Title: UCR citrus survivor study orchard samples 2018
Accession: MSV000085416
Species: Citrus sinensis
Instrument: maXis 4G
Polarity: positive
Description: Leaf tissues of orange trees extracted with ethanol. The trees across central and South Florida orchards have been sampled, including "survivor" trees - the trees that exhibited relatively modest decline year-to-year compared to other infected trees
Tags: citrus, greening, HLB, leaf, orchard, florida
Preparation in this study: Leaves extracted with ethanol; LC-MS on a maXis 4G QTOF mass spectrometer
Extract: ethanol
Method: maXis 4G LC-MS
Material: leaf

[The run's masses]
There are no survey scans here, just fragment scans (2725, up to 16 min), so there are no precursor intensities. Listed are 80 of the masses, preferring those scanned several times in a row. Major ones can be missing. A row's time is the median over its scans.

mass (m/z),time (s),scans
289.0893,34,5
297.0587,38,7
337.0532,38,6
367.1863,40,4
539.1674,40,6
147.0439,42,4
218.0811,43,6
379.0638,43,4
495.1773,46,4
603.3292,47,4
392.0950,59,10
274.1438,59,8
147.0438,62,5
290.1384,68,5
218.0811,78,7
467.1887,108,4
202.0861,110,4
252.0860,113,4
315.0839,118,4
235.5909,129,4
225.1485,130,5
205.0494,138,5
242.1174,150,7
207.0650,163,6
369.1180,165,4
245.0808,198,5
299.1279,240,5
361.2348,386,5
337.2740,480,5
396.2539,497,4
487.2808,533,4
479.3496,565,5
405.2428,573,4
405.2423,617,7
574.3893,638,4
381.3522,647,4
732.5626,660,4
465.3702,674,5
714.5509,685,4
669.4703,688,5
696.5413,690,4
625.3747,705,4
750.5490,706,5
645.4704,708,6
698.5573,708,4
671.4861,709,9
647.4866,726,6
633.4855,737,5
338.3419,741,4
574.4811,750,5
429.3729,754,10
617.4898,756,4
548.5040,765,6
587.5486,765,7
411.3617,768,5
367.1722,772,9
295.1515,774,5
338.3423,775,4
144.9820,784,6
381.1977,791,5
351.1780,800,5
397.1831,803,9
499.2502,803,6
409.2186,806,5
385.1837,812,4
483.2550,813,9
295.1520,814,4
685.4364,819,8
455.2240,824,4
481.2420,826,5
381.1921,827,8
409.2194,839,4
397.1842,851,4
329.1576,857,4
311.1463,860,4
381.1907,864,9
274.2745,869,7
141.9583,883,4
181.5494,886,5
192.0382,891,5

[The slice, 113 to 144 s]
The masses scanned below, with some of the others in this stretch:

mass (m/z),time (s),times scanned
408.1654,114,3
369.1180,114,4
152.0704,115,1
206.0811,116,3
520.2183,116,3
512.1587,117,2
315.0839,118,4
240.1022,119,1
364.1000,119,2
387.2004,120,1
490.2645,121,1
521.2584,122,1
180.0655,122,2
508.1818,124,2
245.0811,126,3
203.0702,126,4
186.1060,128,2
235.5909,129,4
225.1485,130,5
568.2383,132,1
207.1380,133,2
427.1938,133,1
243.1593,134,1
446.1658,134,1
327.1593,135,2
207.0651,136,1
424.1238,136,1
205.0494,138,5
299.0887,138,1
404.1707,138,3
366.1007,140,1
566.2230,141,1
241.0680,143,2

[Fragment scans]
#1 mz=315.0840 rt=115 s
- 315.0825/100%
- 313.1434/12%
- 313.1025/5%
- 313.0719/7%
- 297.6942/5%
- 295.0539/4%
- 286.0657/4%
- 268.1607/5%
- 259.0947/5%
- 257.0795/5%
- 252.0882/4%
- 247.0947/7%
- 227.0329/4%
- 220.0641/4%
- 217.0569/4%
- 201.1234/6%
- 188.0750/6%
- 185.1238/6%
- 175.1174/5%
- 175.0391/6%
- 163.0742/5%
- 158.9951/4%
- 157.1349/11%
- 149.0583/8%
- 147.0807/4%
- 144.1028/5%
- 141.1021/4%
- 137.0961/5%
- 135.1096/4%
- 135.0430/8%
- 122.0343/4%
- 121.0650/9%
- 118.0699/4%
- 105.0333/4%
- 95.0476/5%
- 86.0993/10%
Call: Tentative composition C15H16NaO6+.

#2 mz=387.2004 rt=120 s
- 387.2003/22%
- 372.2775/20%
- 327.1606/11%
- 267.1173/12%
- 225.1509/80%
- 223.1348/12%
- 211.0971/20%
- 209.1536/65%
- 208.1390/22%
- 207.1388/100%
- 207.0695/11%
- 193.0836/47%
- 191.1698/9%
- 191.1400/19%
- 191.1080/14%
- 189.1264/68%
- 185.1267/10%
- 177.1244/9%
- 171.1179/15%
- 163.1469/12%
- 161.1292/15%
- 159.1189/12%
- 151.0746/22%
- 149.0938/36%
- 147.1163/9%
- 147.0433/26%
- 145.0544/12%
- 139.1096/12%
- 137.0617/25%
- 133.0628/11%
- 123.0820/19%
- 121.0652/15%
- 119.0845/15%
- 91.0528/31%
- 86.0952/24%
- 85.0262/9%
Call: Small ions: 147.1163 C11H15+, 121.0652 C8H9O+. Formula: undetermined. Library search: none.

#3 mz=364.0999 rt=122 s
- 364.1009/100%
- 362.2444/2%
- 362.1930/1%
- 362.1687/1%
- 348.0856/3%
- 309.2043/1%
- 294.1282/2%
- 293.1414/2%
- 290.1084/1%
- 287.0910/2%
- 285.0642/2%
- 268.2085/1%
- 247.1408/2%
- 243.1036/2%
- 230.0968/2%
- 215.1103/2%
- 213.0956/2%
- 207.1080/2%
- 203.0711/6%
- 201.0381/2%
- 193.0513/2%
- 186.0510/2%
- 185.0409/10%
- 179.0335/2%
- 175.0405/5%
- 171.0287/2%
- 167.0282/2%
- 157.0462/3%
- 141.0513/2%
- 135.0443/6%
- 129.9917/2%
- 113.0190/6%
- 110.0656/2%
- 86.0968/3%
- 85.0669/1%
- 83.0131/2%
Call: Small ions: 86.0968 C5H12N+, 83.0131 C4H3O2+. Formula: undetermined. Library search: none.

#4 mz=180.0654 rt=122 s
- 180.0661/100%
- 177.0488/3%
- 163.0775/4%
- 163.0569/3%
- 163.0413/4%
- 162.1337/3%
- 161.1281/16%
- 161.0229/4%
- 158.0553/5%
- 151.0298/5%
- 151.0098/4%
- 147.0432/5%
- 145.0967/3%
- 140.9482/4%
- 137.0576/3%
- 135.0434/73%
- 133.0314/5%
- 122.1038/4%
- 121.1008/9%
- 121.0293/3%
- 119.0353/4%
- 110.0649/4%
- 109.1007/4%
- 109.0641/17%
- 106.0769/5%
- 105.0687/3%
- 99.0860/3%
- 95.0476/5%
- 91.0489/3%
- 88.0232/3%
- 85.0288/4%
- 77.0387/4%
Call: The ion is C9H10NO3+. (p = 0.97).
Peak assignments:
  77.0387 = C6H5+ (loss of C3H5NO3)
  85.0288 = C4H5O2+ (loss of C5H5NO)
  109.0641 = C7H9O+ (loss of C2HNO2)
  135.0434 = C8H7O2+ (loss of CH3NO)
  180.0661 = precursor

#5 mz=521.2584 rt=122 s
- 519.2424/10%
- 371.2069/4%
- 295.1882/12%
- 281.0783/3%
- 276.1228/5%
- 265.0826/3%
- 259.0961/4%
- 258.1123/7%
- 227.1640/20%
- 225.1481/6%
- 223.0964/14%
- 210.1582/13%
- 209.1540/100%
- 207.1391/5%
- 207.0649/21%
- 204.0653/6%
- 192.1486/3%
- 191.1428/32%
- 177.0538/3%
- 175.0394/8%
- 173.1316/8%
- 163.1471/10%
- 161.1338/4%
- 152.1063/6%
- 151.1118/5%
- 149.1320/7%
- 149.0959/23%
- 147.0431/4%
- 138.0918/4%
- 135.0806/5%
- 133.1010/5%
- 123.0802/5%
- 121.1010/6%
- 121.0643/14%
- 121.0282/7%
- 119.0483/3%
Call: Ion C24H41O12+, likely [M+H]+ of C24H40O12; structure open. (p = 0.94). Likely class: Fatty Acyls.
Peak assignments:
  121.0282 = C7H5O2+
  121.0643 = C8H9O+
  121.1010 = C9H13+
  123.0802 = C8H11O+
  133.1010 = C10H13+
  135.0806 = C9H11O+
  147.0431 = C9H7O2+
  149.0959 = C10H13O+
  149.1320 = C11H17+
  151.1118 = C10H15O+
  163.1471 = C12H19+
  173.1316 = C13H17+
  175.0394 = C10H7O3+
  191.1428 = C13H19O+
  207.0649 = C11H11O4+
  209.1540 = C13H21O2+
  223.0964 = C12H15O4+
  225.1481 = C13H21O3+
  227.1640 = C13H23O3+

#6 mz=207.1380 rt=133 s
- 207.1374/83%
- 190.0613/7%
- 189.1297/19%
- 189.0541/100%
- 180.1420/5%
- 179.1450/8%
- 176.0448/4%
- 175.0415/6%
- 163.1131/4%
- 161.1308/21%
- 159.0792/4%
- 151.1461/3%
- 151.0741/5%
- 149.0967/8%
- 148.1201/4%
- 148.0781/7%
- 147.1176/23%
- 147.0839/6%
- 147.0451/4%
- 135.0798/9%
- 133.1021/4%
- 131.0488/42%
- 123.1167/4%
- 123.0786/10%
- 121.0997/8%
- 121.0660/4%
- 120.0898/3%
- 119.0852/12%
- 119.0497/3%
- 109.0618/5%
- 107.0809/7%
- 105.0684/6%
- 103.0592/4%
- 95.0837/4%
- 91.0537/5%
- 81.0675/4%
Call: Tentative composition C13H19O2+.

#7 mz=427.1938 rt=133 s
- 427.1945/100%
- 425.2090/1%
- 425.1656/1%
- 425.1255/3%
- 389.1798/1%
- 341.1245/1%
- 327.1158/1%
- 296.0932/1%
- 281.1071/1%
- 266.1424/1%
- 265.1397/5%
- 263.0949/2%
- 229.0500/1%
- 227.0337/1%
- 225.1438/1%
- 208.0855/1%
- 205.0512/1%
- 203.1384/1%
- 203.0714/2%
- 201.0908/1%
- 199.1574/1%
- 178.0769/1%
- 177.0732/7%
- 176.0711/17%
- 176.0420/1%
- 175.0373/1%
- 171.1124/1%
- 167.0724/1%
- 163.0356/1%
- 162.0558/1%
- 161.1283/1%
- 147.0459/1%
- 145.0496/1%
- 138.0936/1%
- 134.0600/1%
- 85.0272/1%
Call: Tentative composition C19H32NaO9+. Another ion of the same compound would help confirm this.

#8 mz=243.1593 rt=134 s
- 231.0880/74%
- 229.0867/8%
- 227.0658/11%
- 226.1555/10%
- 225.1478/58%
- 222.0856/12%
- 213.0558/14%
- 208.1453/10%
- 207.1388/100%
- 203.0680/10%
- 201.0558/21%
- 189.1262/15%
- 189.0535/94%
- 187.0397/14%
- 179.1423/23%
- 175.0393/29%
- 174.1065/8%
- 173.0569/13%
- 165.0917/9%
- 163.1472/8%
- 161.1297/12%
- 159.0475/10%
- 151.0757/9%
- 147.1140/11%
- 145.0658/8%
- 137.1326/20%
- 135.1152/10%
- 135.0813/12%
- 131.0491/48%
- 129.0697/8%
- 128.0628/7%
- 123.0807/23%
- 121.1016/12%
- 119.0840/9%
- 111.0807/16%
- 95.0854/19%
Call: Ion C13H23O4+, likely [M+H]+ of C13H22O4; structure open. (p = 0.75).
Peak assignments:
  95.0854 = C7H11+ (loss of C6H12O4)
  111.0807 = C7H11O+ (loss of C6H12O3)
  121.1016 = C9H13+ (loss of C4H10O4)
  123.0807 = C8H11O+ (loss of C5H12O3)
  129.0697 = C10H9+
  131.0491 = C9H7O+
  137.1326 = C10H17+ (loss of C3H6O4)
  163.1472 = C12H19+ (loss of CH4O4)
  165.0917 = C10H13O2+
  179.1423 = C12H19O+ (loss of CH2O2 + H2O)
  189.1262 = C13H17O+ (loss of 3 H2O)
  207.1388 = C13H19O2+ (loss of 2 H2O)
  208.1453 = C13H20O2+•
  225.1478 = C13H21O3+ (loss of H2O)

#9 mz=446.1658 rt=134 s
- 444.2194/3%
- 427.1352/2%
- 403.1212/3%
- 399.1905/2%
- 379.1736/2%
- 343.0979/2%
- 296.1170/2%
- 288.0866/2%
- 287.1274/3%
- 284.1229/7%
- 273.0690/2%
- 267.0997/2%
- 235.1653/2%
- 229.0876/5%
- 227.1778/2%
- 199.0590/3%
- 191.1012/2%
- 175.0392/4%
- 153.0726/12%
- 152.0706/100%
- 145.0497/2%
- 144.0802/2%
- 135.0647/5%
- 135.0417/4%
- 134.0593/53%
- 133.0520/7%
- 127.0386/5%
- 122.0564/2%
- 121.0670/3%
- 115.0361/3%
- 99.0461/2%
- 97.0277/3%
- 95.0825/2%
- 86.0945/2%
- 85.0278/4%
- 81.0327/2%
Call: Ion C19H28NO11+, likely [M+H]+ of C19H27NO11; structure open. (p = 0.93).
Possible structures for C19H27NO11 [M+H]+ (probability):
  0.07 Lucuminamide, NC(=O)C(OC1OC(COC2OCC(O)C(O)C2O)C(O)C(O)C1O)c1ccccc1
  0.05 CNc1ccccc1C(=O)OC1OC(COC2OCC(O)C(O)C2O)C(O)C(O)C1O (in silico)
  0.03 CNc1ccccc1C(=O)OC1OC(COC2OCC(O)(CO)C2O)C(O)C(O)C1O (in silico)
  0.85 other
Peak assignments:
  85.0278 = C4H5O2+
  127.0386 = C6H7O3+
  134.0593 = C8H8NO+
  152.0706 = C8H10NO2+

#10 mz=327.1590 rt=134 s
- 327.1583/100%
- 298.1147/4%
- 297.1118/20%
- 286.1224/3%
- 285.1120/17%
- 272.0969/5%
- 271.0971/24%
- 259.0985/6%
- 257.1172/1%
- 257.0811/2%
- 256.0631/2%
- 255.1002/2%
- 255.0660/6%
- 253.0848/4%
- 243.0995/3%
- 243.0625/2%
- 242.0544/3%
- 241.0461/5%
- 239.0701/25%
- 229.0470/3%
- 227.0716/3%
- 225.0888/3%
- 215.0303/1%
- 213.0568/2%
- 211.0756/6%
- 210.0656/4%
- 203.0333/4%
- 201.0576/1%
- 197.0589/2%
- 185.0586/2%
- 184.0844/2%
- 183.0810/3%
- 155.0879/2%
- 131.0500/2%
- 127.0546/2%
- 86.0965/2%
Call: Ion C20H23O4+, likely [M+H]+ of C20H22O4; structure open. (p = 0.97).
Possible structures for C20H22O4 [M+H]+ (probability):
  0.29 Dentatin, C=CC(C)(C)c1c2c(c(OC)c3ccc(=O)oc13)C=CC(C)(C)O2
  0.17 C=CC(C)(C)c1c(OC)c2c(c3ccc(=O)oc13)OC(C)(C)C=C2
  0.54 other
Peak assignments:
  127.0546 = C10H7+
  131.0500 = C9H7O+ (loss of C11H16O3)
  183.0810 = C13H11O+ (loss of C7H12O3)
  185.0586 = C12H9O2+ (loss of C8H14O2)
  197.0589 = C13H9O2+ (loss of C7H14O2)
  203.0333 = C11H7O4+ (loss of C9H16)
  211.0756 = C14H11O2+ (loss of C6H12O2)
  239.0701 = C15H11O3+ (loss of C5H12O)
  253.0848 = C16H13O3+ (loss of C4H10O)
  255.0660 = C15H11O4+ (loss of C5H12)
  255.1002 = C16H15O3+ (loss of C4H8O)
  257.0811 = C15H13O4+ (loss of C5H10)
  257.1172 = C16H17O3+ (loss of C4H6O)
  271.0971 = C16H15O4+ (loss of C4H8)
  285.1120 = C17H17O4+ (loss of C3H6)
  297.1118 = C18H17O4+ (loss of C2H6)
  327.1583 = precursor

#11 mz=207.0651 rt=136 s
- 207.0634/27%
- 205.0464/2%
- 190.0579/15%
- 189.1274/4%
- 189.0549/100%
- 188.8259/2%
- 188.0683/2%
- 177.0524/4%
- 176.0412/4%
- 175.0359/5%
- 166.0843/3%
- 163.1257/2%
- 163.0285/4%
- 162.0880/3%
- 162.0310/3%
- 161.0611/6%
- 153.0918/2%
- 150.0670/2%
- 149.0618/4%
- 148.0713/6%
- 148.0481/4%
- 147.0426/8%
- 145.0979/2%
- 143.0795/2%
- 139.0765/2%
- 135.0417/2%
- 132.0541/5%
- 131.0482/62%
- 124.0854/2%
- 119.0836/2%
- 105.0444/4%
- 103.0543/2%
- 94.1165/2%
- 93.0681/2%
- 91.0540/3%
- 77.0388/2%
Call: The ion is C11H11O4+. A better scan would help confirm this. (p = 0.98).
Peak assignments:
  131.0482 = C9H7O+ (loss of C2H4O3)
  189.0549 = C11H9O3+ (loss of H2O)
  207.0634 = precursor

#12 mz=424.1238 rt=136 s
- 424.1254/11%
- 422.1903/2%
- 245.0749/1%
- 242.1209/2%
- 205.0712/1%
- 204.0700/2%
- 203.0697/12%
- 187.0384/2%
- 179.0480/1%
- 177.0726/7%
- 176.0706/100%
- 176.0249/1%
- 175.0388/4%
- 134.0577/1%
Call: Ion C19H22NO10+, likely [M+H]+ of C19H21NO10; structure open. (p = 0.89).
Possible structures for C19H21NO10 [M+H]+ (probability):
  0.16 Cn1c(=O)cc(OC2OC(COC(=O)CC(=O)O)C(O)C(O)C2O)c2ccccc21 (in silico)
  0.84 other
Peak assignments:
  176.0706 = C10H10NO2+
  203.0697 = C12H11O3+
  424.1254 = precursor

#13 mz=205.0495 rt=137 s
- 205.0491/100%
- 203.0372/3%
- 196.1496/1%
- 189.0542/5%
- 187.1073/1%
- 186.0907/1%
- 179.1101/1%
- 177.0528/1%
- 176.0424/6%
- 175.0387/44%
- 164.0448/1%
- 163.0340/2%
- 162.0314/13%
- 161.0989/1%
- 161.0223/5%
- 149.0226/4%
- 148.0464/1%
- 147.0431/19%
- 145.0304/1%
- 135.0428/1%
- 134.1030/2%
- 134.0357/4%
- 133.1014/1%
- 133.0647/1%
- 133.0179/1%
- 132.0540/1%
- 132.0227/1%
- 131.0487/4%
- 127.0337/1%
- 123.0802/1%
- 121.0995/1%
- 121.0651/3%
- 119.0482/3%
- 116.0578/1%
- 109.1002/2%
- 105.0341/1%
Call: Ion C11H9O4+, likely [M+H]+ of C11H8O4; structure open. (p = 0.72).
Peak assignments:
  119.0482 = C8H7O+ (loss of C3H2O3)
  121.0651 = C8H9O+ (loss of C3O3)
  131.0487 = C9H7O+ (loss of C2H2O3)
  147.0431 = C9H7O2+ (loss of C2H2O2)
  149.0226 = C8H5O3+ (loss of C3H4O)
  161.0223 = C9H5O3+ (loss of C2H4O)
  162.0314 = C9H6O3+•
  175.0387 = C10H7O3+ (loss of CH2O)
  205.0491 = precursor

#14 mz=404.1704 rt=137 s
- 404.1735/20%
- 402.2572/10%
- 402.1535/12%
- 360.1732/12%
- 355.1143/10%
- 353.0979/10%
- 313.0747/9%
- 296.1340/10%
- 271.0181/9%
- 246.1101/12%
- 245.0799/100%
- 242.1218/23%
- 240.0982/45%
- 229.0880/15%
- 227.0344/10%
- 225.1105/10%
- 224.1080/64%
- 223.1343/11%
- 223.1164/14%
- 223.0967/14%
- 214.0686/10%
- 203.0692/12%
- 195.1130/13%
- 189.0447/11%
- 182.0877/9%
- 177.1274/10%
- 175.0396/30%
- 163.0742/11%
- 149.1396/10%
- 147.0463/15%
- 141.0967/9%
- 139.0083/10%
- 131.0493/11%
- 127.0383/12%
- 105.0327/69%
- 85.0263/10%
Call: Tentatively CC=C(C)C(=O)OC1c2c(ccc3ccc(=O)oc23)OC(C)(C)C1OC(C)=O (C21H22O7, [M+NH4]+). (p = 0.58).
Possible structures for C21H22O7 [M+NH4]+ (probability):
  0.58 CC=C(C)C(=O)OC1c2c(ccc3ccc(=O)oc23)OC(C)(C)C1OC(C)=O
  0.42 other
Peak assignments:
  105.0327 = C7H5O+
  127.0383 = C6H7O3+
  131.0493 = C9H7O+
  163.0742 = C10H11O2+
  175.0396 = C10H7O3+
  177.1274 = C12H17O+
  203.0692 = C12H11O3+
  223.0967 = C12H15O4+ (loss of C9H11NO3)
  223.1164 = C9H19O6+ (loss of C12H7NO)
  223.1343 = C16H17N+•
  227.0344 = C13H7O4+ (loss of C8H19NO3)
  240.0982 = C12H16O5+•
  245.0799 = C14H13O4+ (loss of C7H13NO3)
  404.1735 = precursor

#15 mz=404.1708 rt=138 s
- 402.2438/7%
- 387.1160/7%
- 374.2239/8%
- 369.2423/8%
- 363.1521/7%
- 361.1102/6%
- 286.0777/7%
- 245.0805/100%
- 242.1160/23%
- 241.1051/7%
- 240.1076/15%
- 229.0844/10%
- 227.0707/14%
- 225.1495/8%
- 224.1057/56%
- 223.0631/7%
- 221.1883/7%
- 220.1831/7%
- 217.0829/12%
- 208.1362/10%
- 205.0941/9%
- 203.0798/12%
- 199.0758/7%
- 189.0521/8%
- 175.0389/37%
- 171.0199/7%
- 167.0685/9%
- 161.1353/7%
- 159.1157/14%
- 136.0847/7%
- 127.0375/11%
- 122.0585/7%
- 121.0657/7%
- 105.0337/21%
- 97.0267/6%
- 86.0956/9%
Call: The ion is C21H26NO7+. (p = 0.92). Likely class: Coumarins and derivatives.
Peak assignments:
  105.0337 = C7H5O+
  159.1157 = C12H15+
  175.0389 = C10H7O3+
  199.0758 = C13H11O2+
  224.1057 = C15H14NO+ (loss of C6H12O6)
  225.1495 = C13H21O3+ (loss of C8H5NO4)
  227.0707 = C14H11O3+ (loss of C7H15NO4)
  229.0844 = C14H13O3+ (loss of C7H13NO4)
  240.1076 = C8H18NO7+ (loss of C13H8)
  242.1160 = C15H16NO2+ (loss of C6H10O5)
  245.0805 = C14H13O4+ (loss of C7H13NO3)

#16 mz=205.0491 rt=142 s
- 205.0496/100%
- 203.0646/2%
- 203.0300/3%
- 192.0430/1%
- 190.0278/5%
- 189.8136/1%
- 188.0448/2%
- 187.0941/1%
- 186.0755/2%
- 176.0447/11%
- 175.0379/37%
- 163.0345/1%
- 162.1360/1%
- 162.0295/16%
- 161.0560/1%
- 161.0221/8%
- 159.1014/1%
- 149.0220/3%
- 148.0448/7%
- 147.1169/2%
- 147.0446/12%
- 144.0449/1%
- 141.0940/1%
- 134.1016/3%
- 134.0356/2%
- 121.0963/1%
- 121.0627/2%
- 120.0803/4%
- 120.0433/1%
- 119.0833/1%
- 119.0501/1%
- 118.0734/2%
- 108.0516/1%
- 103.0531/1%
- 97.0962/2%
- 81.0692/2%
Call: The ion is C11H9O4+. A better scan would help confirm this. (p = 0.97).
Peak assignments:
  147.0446 = C9H7O2+ (loss of C2H2O2)
  161.0221 = C9H5O3+ (loss of C2H4O)
  175.0379 = C10H7O3+ (loss of CH2O)
  205.0496 = precursor

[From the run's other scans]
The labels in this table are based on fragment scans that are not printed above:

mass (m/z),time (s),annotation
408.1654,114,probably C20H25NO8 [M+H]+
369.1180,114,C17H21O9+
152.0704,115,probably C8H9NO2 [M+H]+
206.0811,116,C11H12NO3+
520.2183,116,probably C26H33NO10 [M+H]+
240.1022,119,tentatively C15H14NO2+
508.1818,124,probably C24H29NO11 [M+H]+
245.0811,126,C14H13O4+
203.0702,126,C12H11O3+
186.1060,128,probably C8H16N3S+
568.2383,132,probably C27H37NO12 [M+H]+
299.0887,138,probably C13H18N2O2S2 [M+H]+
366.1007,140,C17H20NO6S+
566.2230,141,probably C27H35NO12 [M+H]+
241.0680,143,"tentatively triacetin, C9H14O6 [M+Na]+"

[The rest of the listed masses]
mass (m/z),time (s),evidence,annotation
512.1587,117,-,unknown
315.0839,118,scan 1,tentatively C15H16NaO6+
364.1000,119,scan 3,unknown
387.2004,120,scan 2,unknown
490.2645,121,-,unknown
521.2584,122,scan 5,probably C24H40O12 [M+H]+
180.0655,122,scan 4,C9H10NO3+
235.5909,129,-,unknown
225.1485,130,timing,probably [M+H-H2O]+ of the molecule that gives 243.1593 (C13H22O4)
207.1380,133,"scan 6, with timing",probably [M+H-2H2O]+ of the molecule that gives 243.1593 (C13H22O4)
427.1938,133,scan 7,tentatively C19H32NaO9+
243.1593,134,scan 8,probably C13H22O4 [M+H]+
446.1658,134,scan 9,probably C19H27NO11 [M+H]+
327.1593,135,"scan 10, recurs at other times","probably C20H22O4 [M+H]+ (perhaps background, or a peak's tail)"
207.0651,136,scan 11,probably C11H11O4+
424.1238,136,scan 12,probably C19H21NO10 [M+H]+
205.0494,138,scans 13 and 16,probably C11H8O4 [M+H]+
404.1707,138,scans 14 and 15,"tentatively CC=C(C)C(=O)OC1c2c(ccc3ccc(=O)oc23)OC(C)(C)C1OC(C)=O, C21H22O7 [M+NH4]+"

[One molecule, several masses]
- At 134 s, 3 masses probably come from one molecule, C13H22O4: 243.1593 [M+H]+, 225.1485 [M+H-H2O]+ and 207.1380 [M+H-2H2O]+.